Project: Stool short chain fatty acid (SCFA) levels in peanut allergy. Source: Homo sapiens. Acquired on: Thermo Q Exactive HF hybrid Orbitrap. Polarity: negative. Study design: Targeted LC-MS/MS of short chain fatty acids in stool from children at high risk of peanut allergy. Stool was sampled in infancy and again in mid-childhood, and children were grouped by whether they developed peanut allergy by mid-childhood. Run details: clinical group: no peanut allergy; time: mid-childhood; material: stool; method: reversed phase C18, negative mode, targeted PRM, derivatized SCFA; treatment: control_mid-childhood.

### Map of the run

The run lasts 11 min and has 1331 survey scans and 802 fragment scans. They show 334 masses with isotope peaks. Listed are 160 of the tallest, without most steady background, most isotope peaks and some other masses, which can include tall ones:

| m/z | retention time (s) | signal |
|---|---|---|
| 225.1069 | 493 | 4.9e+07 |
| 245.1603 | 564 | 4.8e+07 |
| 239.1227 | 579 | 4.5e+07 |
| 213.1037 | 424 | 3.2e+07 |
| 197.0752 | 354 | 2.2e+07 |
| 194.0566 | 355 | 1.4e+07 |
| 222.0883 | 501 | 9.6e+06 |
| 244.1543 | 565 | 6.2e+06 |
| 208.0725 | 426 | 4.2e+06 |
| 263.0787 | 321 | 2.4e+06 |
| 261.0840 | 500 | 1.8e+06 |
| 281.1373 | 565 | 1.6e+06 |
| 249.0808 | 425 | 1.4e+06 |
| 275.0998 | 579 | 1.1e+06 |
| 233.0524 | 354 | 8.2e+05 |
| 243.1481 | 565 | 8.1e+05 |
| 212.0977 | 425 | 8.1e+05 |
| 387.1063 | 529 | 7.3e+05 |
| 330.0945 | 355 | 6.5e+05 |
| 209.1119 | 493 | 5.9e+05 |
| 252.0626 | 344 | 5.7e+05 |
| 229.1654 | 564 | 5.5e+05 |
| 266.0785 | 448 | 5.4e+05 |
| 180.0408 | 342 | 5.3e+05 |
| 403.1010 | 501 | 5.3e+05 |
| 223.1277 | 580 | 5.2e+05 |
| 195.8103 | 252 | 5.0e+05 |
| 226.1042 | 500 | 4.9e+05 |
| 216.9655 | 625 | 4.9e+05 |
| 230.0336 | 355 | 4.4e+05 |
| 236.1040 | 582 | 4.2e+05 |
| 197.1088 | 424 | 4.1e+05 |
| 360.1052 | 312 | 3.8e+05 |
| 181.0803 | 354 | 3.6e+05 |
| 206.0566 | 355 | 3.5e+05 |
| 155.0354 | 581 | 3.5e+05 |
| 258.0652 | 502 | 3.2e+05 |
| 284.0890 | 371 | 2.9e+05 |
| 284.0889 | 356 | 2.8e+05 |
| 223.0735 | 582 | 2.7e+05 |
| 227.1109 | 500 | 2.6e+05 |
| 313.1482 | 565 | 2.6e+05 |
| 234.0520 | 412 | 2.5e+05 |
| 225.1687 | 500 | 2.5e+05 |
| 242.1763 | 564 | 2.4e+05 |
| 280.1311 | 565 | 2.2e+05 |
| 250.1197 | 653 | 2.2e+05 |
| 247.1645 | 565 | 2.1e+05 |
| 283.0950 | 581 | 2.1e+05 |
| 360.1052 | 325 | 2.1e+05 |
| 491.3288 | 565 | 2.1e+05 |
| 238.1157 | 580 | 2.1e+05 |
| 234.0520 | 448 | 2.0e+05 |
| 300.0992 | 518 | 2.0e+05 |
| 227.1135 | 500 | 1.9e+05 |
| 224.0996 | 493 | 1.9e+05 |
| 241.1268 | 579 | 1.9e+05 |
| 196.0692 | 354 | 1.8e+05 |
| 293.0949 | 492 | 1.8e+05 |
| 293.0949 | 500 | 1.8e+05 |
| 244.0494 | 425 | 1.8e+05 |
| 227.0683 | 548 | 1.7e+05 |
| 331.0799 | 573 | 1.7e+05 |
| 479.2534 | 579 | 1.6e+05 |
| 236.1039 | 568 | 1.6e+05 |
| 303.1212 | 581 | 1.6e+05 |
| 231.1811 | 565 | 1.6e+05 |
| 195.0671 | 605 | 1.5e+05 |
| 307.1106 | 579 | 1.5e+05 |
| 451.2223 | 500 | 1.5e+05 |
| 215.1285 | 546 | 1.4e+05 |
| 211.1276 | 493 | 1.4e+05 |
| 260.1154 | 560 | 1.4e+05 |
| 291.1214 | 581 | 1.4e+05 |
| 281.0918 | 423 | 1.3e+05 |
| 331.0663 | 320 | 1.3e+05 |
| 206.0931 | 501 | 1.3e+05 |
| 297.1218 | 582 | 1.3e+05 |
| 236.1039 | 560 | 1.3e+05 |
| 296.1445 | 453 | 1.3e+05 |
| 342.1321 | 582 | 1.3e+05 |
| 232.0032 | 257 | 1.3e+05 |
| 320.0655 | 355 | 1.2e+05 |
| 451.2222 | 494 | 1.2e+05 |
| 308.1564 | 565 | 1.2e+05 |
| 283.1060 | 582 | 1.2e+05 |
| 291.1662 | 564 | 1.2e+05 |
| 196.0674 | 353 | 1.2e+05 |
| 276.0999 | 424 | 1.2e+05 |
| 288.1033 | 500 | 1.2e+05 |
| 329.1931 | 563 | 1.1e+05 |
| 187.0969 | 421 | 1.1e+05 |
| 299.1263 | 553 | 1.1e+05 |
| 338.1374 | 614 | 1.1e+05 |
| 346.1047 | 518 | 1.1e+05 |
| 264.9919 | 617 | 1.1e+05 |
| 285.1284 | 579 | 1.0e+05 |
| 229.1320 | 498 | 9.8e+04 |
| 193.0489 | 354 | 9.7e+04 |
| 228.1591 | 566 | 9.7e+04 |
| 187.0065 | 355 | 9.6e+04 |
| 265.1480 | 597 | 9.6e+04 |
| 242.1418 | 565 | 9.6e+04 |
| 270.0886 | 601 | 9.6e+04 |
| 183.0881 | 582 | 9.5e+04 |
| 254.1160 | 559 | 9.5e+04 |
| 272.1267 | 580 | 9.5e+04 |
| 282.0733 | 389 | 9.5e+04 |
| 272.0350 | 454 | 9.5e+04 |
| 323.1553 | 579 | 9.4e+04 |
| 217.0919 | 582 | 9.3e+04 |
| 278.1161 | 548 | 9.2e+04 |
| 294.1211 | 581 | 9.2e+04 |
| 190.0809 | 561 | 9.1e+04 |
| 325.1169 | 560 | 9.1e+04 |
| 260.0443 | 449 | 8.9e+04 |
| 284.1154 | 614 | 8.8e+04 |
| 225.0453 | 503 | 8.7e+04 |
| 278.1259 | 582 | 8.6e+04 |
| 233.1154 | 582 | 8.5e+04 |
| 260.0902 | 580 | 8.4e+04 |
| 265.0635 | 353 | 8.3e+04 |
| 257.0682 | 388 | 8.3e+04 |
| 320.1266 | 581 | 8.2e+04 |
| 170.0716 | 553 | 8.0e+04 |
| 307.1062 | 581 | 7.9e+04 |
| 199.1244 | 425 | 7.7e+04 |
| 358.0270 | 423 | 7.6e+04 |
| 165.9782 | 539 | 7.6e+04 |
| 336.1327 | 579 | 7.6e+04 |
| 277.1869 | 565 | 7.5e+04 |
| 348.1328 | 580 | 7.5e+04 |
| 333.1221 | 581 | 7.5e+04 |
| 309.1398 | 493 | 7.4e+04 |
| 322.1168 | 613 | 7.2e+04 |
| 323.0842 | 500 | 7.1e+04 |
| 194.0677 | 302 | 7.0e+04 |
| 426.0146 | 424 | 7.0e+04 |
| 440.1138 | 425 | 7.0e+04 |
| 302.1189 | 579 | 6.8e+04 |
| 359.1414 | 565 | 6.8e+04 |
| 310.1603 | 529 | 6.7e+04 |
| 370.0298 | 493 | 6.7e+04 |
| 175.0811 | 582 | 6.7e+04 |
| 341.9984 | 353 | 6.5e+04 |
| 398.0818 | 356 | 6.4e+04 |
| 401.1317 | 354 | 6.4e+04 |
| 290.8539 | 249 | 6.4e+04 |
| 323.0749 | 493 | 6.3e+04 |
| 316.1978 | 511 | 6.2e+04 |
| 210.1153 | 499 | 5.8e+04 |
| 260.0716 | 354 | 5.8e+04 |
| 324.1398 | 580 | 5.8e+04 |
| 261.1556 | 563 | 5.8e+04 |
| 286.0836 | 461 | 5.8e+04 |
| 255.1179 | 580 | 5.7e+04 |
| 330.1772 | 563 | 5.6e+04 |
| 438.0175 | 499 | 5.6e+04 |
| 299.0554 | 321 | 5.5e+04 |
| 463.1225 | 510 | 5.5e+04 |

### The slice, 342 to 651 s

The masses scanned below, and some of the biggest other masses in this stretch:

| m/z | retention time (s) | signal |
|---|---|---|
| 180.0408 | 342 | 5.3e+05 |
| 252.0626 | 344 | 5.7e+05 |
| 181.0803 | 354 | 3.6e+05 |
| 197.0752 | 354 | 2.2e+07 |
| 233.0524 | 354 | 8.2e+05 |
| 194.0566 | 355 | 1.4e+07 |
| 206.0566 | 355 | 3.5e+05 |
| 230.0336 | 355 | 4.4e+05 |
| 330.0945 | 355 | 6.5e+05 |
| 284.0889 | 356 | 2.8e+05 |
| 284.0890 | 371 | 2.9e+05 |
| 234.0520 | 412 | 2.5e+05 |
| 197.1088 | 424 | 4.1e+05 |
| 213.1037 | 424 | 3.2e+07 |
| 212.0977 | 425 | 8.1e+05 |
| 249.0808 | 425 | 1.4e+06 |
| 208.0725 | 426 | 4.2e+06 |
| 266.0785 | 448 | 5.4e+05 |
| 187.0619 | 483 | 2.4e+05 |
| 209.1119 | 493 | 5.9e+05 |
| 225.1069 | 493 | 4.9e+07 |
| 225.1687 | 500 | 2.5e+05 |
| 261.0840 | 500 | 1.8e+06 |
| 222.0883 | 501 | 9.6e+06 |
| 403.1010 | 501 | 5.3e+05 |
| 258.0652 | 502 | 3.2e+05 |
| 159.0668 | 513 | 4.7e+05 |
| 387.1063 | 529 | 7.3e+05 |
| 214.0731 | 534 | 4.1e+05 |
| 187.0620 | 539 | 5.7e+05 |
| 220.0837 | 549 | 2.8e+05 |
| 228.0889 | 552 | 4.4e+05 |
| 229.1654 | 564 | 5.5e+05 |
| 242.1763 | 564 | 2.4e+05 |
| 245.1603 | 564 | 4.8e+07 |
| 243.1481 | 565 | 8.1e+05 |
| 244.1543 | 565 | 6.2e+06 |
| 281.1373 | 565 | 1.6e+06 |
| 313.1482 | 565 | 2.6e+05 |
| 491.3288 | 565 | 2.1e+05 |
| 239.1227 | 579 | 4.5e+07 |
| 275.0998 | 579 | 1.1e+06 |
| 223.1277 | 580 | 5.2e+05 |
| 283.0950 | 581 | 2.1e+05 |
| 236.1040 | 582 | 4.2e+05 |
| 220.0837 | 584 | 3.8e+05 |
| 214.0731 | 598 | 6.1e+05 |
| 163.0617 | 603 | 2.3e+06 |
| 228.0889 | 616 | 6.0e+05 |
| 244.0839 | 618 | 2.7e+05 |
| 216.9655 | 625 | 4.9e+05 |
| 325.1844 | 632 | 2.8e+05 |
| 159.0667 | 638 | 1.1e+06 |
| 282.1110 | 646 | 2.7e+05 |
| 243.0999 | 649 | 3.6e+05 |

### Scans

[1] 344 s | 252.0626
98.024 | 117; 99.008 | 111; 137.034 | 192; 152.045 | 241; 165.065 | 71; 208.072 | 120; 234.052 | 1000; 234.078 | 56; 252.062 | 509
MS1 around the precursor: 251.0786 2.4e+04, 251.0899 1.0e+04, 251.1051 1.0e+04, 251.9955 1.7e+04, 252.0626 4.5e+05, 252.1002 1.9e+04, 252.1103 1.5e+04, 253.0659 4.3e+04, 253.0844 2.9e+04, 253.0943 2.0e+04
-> Ion C10H10N3O5-, likely [M-H]- of C10H11N3O5; structure open. (p = 0.99). Class: Benzene and substituted derivatives.
Candidates for C10H11N3O5 [M-H]-, with the chance of each:
4-[2-(4-nitrophenyl)hydrazinyl]-4-oxobutanoic acid, O=C(O)CCC(=O)NNc1ccc([N+](=O)[O-])cc1 (in silico): 0.20
O=C(O)CCC(=O)NNc1cccc([N+](=O)[O-])c1 (in silico): 0.03
none of these: 0.77
Peaks:
m/z 98.024 C4H4NO2-
m/z 99.008 C4H3O3-
m/z 137.034 C6H5N2O2-
m/z 152.045 C6H6N3O2-
m/z 165.065 C8H9N2O2-
m/z 208.072 C9H10N3O3-
m/z 234.052 C10H8N3O4-
m/z 252.062 C10H10N3O5- (precursor)

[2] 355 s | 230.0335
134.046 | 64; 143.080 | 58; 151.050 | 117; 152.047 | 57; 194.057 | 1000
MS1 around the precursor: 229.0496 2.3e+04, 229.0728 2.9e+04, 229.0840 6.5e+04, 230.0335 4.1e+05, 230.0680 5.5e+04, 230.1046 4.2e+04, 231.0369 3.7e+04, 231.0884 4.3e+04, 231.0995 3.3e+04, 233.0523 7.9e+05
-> The ion is C8H9ClN3O3-. (p = 0.99). Class: Benzene and substituted derivatives.
Peaks:
m/z 151.050 C7H7N2O2-
m/z 152.047 C6H6N3O2-
m/z 194.057 C8H8N3O3-

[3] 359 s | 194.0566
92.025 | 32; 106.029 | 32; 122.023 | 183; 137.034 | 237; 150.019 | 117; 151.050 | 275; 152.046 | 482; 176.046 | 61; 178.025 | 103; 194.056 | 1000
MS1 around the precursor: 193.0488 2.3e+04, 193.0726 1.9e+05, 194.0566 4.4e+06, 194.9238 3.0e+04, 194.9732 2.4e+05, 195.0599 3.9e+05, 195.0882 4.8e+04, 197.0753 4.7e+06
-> Tentatively N'-(4-nitrophenyl)acetohydrazide, CC(=O)NNc1ccc([N+](=O)[O-])cc1 or a related isomer (C8H9N3O3, [M-H]-). (p = 0.51).
Candidates for C8H9N3O3 [M-H]-, with the chance of each:
N'-(4-nitrophenyl)acetohydrazide, CC(=O)NNc1ccc([N+](=O)[O-])cc1: 0.33
none of these: 0.67
Peaks:
m/z 92.025 C4H2N3-
m/z 106.029 C6H4NO-
m/z 122.023 C6H4NO2-
m/z 137.034 C6H5N2O2-
m/z 150.019 C7H4NO3-
m/z 151.050 C7H7N2O2-
m/z 152.046 C6H6N3O2-
m/z 176.046 C8H6N3O2-
m/z 178.025 C7H4N3O3-
m/z 194.056 C8H8N3O3- (precursor)

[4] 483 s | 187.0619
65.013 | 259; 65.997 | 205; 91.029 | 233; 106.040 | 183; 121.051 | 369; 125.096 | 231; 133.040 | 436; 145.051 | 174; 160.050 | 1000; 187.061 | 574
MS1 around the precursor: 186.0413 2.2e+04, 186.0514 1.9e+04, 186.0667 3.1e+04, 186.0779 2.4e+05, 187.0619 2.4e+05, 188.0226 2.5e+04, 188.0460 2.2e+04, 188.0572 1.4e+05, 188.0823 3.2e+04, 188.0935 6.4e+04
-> The ion is C9H7N4O-. May be an in-source fragment. (p = 0.92).
Peaks:
m/z 91.029 C5H3N2-
m/z 121.051 C5H5N4-
m/z 133.040 C7H5N2O-
m/z 145.051 C7H5N4-
m/z 160.050 C8H6N3O-
m/z 187.061 C9H7N4O- (precursor)

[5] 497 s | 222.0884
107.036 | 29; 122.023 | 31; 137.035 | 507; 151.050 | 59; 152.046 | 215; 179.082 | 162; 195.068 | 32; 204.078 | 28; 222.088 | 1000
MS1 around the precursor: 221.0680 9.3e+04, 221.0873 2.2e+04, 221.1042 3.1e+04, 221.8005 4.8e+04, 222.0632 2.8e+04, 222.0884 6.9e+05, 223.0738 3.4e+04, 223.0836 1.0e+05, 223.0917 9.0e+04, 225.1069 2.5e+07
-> Ion C10H12N3O3-, likely [M-H]- of C10H13N3O3; structure open. (p = 0.96).
Candidates for C10H13N3O3 [M-H]-, with the chance of each:
N'-(4-nitrophenyl)butanehydrazide, CCCC(=O)NNc1ccc([N+](=O)[O-])cc1: 0.11
2-methyl-N'-(3-nitrophenyl)propanehydrazide, CC(C)C(=O)NNc1cccc([N+](=O)[O-])c1: 0.05
CC(C)C(=O)NNc1ccc([N+](=O)[O-])cc1 (in silico): 0.03
none of these: 0.81
Peaks:
m/z 122.023 C6H4NO2-
m/z 137.035 C6H5N2O2-
m/z 151.050 C7H7N2O2-
m/z 152.046 C6H6N3O2-
m/z 179.082 C9H11N2O2-
m/z 222.088 C10H12N3O3- (precursor)

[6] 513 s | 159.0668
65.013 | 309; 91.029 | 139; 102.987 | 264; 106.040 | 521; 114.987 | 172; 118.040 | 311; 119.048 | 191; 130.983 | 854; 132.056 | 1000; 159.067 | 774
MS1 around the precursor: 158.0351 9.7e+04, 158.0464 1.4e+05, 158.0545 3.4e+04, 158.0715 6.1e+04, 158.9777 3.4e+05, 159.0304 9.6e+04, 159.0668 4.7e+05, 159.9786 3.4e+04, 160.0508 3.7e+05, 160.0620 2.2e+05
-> The ion is C8H7N4-. May be an in-source fragment. (p = 0.94).
Peaks:
m/z 91.029 C5H3N2-
m/z 106.040 C5H4N3-
m/z 118.040 C6H4N3-
m/z 119.048 C6H5N3-•
m/z 132.056 C7H6N3-
m/z 159.067 C8H7N4- (precursor)

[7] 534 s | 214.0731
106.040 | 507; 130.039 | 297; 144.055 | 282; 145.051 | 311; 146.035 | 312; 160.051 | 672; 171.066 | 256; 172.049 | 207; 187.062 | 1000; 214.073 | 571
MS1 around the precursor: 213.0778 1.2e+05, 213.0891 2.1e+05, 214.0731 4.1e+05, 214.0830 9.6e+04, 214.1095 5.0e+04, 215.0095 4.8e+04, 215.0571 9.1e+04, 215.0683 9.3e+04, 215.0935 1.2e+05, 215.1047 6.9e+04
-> Ion C10H8N5O-, likely [M-H]- of C10H9N5O; structure open. (p = 0.96).
Peaks:
m/z 106.040 C5H4N3-
m/z 144.055 C8H6N3-
m/z 145.051 C7H5N4-
m/z 146.035 C7H4N3O-
m/z 160.051 C8H6N3O-
m/z 171.066 C9H7N4-
m/z 187.062 C9H7N4O-
m/z 214.073 C10H8N5O- (precursor)

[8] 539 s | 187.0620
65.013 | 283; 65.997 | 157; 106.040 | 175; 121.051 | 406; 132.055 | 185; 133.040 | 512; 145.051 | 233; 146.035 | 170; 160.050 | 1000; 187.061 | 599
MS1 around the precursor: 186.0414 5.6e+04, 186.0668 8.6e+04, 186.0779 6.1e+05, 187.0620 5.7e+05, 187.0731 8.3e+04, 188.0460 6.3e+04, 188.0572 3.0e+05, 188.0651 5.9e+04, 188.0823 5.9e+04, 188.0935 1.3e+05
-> The ion is C9H7N4O-. May be an in-source fragment. (p = 0.91).
Peaks:
m/z 65.013 C3HN2-
m/z 65.997 C3NO-
m/z 106.040 C5H4N3-
m/z 132.055 C7H6N3-
m/z 133.040 C7H5N2O-
m/z 145.051 C7H5N4-
m/z 146.035 C7H4N3O-
m/z 160.050 C8H6N3O-
m/z 187.061 C9H7N4O- (precursor)

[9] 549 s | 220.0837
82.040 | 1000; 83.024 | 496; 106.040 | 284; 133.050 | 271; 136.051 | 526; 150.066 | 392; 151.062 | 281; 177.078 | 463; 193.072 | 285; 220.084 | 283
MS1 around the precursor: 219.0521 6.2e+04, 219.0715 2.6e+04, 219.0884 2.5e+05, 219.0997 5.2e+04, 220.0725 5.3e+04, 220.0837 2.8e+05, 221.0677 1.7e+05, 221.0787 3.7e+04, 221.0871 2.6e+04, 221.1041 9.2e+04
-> The ion is C9H10N5O2-. (p = 0.94).
Peaks:
m/z 82.040 C3H4N3-
m/z 106.040 C5H4N3-
m/z 136.051 C6H6N3O-
m/z 150.066 C7H8N3O-
m/z 151.062 C6H7N4O-
m/z 177.078 C8H9N4O-
m/z 193.072 C8H9N4O2-
m/z 220.084 C9H10N5O2- (precursor)

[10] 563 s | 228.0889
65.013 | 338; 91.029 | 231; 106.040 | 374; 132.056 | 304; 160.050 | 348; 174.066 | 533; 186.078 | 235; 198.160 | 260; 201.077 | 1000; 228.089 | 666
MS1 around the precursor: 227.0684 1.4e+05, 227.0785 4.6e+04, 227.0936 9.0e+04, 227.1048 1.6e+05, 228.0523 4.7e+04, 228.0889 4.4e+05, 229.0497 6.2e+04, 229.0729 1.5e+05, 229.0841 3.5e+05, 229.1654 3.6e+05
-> Ion C11H10N5O-, likely [M-H]- of C11H11N5O; structure open. (p = 0.91).
Peaks:
m/z 65.013 C3HN2-
m/z 91.029 C5H3N2-
m/z 106.040 C5H4N3-
m/z 132.056 C7H6N3-
m/z 160.050 C8H6N3O-
m/z 174.066 C9H8N3O-
m/z 186.078 C9H8N5-
m/z 201.077 C10H9N4O-
m/z 228.089 C11H10N5O- (precursor)

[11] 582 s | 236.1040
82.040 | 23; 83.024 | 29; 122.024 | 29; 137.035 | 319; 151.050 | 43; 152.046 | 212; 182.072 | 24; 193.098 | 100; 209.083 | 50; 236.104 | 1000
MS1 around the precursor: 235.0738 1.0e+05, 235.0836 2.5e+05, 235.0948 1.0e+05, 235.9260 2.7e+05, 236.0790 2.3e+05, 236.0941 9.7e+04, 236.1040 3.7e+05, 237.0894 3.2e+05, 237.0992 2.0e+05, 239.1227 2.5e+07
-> The ion is C11H14N3O3-. (p = 0.98). Class: Benzene and substituted derivatives.
Peaks:
m/z 82.040 C3H4N3-
m/z 83.024 C3H3N2O-
m/z 122.024 C6H4NO2-
m/z 137.035 C6H5N2O2-
m/z 151.050 C7H7N2O2-
m/z 152.046 C6H6N3O2-
m/z 182.072 C11H8N3-
m/z 193.098 C10H13N2O2-
m/z 236.104 C11H14N3O3- (precursor)

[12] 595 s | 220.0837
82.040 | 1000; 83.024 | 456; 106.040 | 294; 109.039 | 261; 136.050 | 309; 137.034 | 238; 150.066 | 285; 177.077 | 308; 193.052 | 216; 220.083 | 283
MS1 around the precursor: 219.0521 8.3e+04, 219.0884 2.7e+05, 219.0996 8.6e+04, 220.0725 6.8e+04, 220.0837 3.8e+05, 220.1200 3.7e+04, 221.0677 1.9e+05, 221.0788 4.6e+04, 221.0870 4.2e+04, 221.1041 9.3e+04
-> The ion is C9H10N5O2-. (p = 0.94).
Peaks:
m/z 82.040 C3H4N3-
m/z 106.040 C5H4N3-
m/z 109.039 C5H5N2O-
m/z 136.050 C6H6N3O-
m/z 137.034 C6H5N2O2-
m/z 177.077 C8H9N4O-
m/z 220.083 C9H10N5O2- (precursor)

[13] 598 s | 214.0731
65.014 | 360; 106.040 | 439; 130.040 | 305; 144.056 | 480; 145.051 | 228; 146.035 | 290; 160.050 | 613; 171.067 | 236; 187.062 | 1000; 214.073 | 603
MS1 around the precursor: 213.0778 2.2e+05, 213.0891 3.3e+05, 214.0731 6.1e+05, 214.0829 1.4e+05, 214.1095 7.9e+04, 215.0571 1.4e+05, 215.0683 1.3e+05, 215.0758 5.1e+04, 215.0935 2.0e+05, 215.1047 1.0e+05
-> Ion C10H8N5O-, likely [M-H]- of C10H9N5O; structure open. (p = 0.96).
Peaks:
m/z 65.014 C3HN2-
m/z 106.040 C5H4N3-
m/z 130.040 C7H4N3-
m/z 144.056 C8H6N3-
m/z 145.051 C7H5N4-
m/z 146.035 C7H4N3O-
m/z 160.050 C8H6N3O-
m/z 171.067 C9H7N4-
m/z 187.062 C9H7N4O-
m/z 214.073 C10H8N5O- (precursor)

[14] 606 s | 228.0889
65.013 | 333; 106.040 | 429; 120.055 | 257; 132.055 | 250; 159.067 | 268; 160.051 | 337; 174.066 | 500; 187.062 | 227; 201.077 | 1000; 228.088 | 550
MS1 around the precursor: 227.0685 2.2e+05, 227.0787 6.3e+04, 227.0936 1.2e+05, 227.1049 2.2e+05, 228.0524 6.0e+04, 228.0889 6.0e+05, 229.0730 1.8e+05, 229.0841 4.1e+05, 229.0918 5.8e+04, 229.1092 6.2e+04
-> Ion C11H10N5O-, likely [M-H]- of C11H11N5O; structure open. (p = 0.92).
Peaks:
m/z 65.013 C3HN2-
m/z 106.040 C5H4N3-
m/z 120.055 C6H6N3-
m/z 132.055 C7H6N3-
m/z 159.067 C8H7N4-
m/z 160.051 C8H6N3O-
m/z 174.066 C9H8N3O-
m/z 187.062 C9H7N4O-
m/z 201.077 C10H9N4O-
m/z 228.088 C11H10N5O- (precursor)

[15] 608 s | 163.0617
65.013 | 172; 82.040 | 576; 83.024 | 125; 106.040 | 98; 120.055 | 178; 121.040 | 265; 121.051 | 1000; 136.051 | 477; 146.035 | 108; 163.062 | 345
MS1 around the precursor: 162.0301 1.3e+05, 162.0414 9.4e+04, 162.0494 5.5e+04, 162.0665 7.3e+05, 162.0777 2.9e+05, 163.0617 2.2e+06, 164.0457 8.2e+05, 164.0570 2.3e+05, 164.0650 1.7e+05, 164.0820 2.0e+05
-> Ion formula probably C7H7N4O-. This spectrum alone may not be enough to confirm it. (p = 0.69).
Peaks:
m/z 65.013 C3HN2-
m/z 82.040 C3H4N3-
m/z 106.040 C5H4N3-
m/z 120.055 C6H6N3-
m/z 121.040 C6H5N2O-
m/z 121.051 C5H5N4-
m/z 136.051 C6H6N3O-
m/z 146.035 C7H4N3O-
m/z 163.062 C7H7N4O- (precursor)

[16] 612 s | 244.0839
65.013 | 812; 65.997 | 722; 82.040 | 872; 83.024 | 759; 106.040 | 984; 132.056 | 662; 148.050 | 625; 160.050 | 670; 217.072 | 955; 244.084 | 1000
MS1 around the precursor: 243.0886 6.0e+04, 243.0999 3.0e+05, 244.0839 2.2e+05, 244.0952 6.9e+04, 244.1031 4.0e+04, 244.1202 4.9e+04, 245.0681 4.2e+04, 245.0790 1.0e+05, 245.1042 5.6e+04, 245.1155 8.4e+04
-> Ion formula probably C11H10N5O2-. This scan alone may not settle the call. (p = 0.78).
Peaks:
m/z 65.997 C3NO-
m/z 82.040 C3H4N3-
m/z 83.024 C3H3N2O-
m/z 132.056 C7H6N3-
m/z 148.050 C7H6N3O-
m/z 217.072 C10H9N4O2-
m/z 244.084 C11H10N5O2- (precursor)

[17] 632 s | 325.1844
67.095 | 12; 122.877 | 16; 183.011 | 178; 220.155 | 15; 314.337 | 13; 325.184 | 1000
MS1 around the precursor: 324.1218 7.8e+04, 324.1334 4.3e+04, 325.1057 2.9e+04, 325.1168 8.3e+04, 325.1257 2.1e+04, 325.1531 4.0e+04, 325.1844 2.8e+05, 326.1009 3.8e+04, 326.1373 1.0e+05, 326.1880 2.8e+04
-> Ion C18H29O3S-, likely [M-H]- of C18H30O3S; structure open. (p = 0.91). Class: Benzene and substituted derivatives. This scan alone may not settle the call.
Peaks:
m/z 183.011 C8H7O3S-
m/z 325.184 C18H29O3S- (precursor)

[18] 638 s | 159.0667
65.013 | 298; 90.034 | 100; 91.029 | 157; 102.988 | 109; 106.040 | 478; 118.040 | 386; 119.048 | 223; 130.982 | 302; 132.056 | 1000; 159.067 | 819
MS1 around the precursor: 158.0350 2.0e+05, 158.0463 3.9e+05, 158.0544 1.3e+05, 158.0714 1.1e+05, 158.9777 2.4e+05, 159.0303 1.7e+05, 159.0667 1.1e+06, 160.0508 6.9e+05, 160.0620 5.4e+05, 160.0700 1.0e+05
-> Ion C8H7N4-, likely [M-H]- of C8H8N4; structure open. (p = 0.85).
Peaks:
m/z 65.013 C3HN2-
m/z 90.034 C6H4N-
m/z 91.029 C5H3N2-
m/z 106.040 C5H4N3-
m/z 118.040 C6H4N3-
m/z 119.048 C6H5N3-•
m/z 132.056 C7H6N3-
m/z 159.067 C8H7N4- (precursor)

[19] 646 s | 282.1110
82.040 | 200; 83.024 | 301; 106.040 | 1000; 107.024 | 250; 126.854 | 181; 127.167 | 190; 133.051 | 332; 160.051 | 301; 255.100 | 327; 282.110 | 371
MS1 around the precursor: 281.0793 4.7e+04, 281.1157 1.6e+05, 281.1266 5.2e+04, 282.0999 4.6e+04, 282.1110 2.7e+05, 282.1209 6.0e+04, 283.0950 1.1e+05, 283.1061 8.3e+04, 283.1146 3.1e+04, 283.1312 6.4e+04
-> Losses from the precursor: HCN to 255.100. By mass alone: 107.024 C5H3N2O-.

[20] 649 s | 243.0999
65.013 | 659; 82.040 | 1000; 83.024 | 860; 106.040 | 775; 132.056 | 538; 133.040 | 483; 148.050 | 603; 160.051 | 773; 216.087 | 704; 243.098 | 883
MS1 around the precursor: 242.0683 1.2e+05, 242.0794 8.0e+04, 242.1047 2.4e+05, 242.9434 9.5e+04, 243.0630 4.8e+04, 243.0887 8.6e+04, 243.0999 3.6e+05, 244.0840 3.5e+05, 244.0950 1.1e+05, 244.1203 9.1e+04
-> Ion formula probably C11H11N6O-. (p = 0.62).
Peaks:
m/z 65.013 C3HN2-
m/z 82.040 C3H4N3-
m/z 106.040 C5H4N3-
m/z 132.056 C7H6N3-
m/z 133.040 C7H5N2O-
m/z 148.050 C7H6N3O-
m/z 160.051 C8H6N3O-
m/z 243.098 C11H11N6O- (precursor)

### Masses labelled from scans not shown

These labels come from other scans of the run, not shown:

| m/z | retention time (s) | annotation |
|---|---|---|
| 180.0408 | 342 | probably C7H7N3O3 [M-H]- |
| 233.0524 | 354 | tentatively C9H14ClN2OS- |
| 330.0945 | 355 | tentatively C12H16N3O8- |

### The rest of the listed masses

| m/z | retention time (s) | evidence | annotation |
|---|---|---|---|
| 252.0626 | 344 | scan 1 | probably C10H11N3O5 [M-H]- |
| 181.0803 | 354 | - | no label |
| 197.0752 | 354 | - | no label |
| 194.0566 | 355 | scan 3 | tentatively N'-(4-nitrophenyl)acetohydrazide or an isomer, C8H9N3O3 [M-H]- |
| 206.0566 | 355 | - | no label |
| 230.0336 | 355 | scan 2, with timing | probably [M+Cl]- of the molecule that gives 194.0566 (tentatively N'-(4-nitrophenyl)acetohydrazide or an isomer) |
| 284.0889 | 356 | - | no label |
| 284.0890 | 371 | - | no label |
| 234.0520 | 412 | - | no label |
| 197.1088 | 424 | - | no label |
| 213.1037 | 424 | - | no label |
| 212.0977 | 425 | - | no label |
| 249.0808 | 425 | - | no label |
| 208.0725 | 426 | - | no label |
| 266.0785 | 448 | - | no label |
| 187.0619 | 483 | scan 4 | probably C9H7N4O- |
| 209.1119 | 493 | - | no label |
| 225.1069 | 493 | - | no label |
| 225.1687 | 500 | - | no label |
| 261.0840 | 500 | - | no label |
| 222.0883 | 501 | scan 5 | probably C10H13N3O3 [M-H]- |
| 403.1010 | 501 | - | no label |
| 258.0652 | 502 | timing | probably [M+Cl]- of the molecule that gives 222.0883 (C10H13N3O3) |
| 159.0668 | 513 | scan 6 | probably C8H7N4- |
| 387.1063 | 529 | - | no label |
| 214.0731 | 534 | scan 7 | probably C10H9N5O [M-H]- |
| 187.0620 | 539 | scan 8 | probably C9H7N4O- |
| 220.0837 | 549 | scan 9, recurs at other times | C9H10N5O2- (perhaps background, or a peak's tail) |
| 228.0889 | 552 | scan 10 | probably C11H11N5O [M-H]- |
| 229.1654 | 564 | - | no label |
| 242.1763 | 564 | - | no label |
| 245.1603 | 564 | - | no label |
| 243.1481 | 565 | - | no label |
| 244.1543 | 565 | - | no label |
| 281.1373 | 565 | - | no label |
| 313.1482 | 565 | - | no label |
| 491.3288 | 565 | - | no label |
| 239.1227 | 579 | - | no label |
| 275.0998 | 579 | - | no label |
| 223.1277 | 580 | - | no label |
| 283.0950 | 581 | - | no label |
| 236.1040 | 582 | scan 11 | C11H14N3O3- |
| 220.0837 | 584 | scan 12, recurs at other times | C9H10N5O2- (perhaps background, or a peak's tail) |
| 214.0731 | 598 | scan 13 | probably C10H9N5O [M-H]- |
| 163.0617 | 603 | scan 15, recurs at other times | tentatively C7H7N4O- (perhaps background, or a peak's tail) |
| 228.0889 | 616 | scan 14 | probably C11H11N5O [M-H]- |
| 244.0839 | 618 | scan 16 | tentatively C11H10N5O2- |
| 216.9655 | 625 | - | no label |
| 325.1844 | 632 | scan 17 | probably C18H30O3S [M-H]- |
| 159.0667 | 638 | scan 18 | probably C8H8N4 [M-H]- |
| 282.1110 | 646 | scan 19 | no label |
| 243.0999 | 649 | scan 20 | tentatively C11H11N6O- |

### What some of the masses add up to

- At 355 s, 2 masses probably come from one molecule, tentatively N'-(4-nitrophenyl)acetohydrazide or an isomer (C8H9N3O3): 194.0566 [M-H]- and 230.0336 [M+Cl]-.
- At 501 s, 2 masses probably come from one molecule, C10H13N3O3: 222.0883 [M-H]- and 258.0652 [M+Cl]-.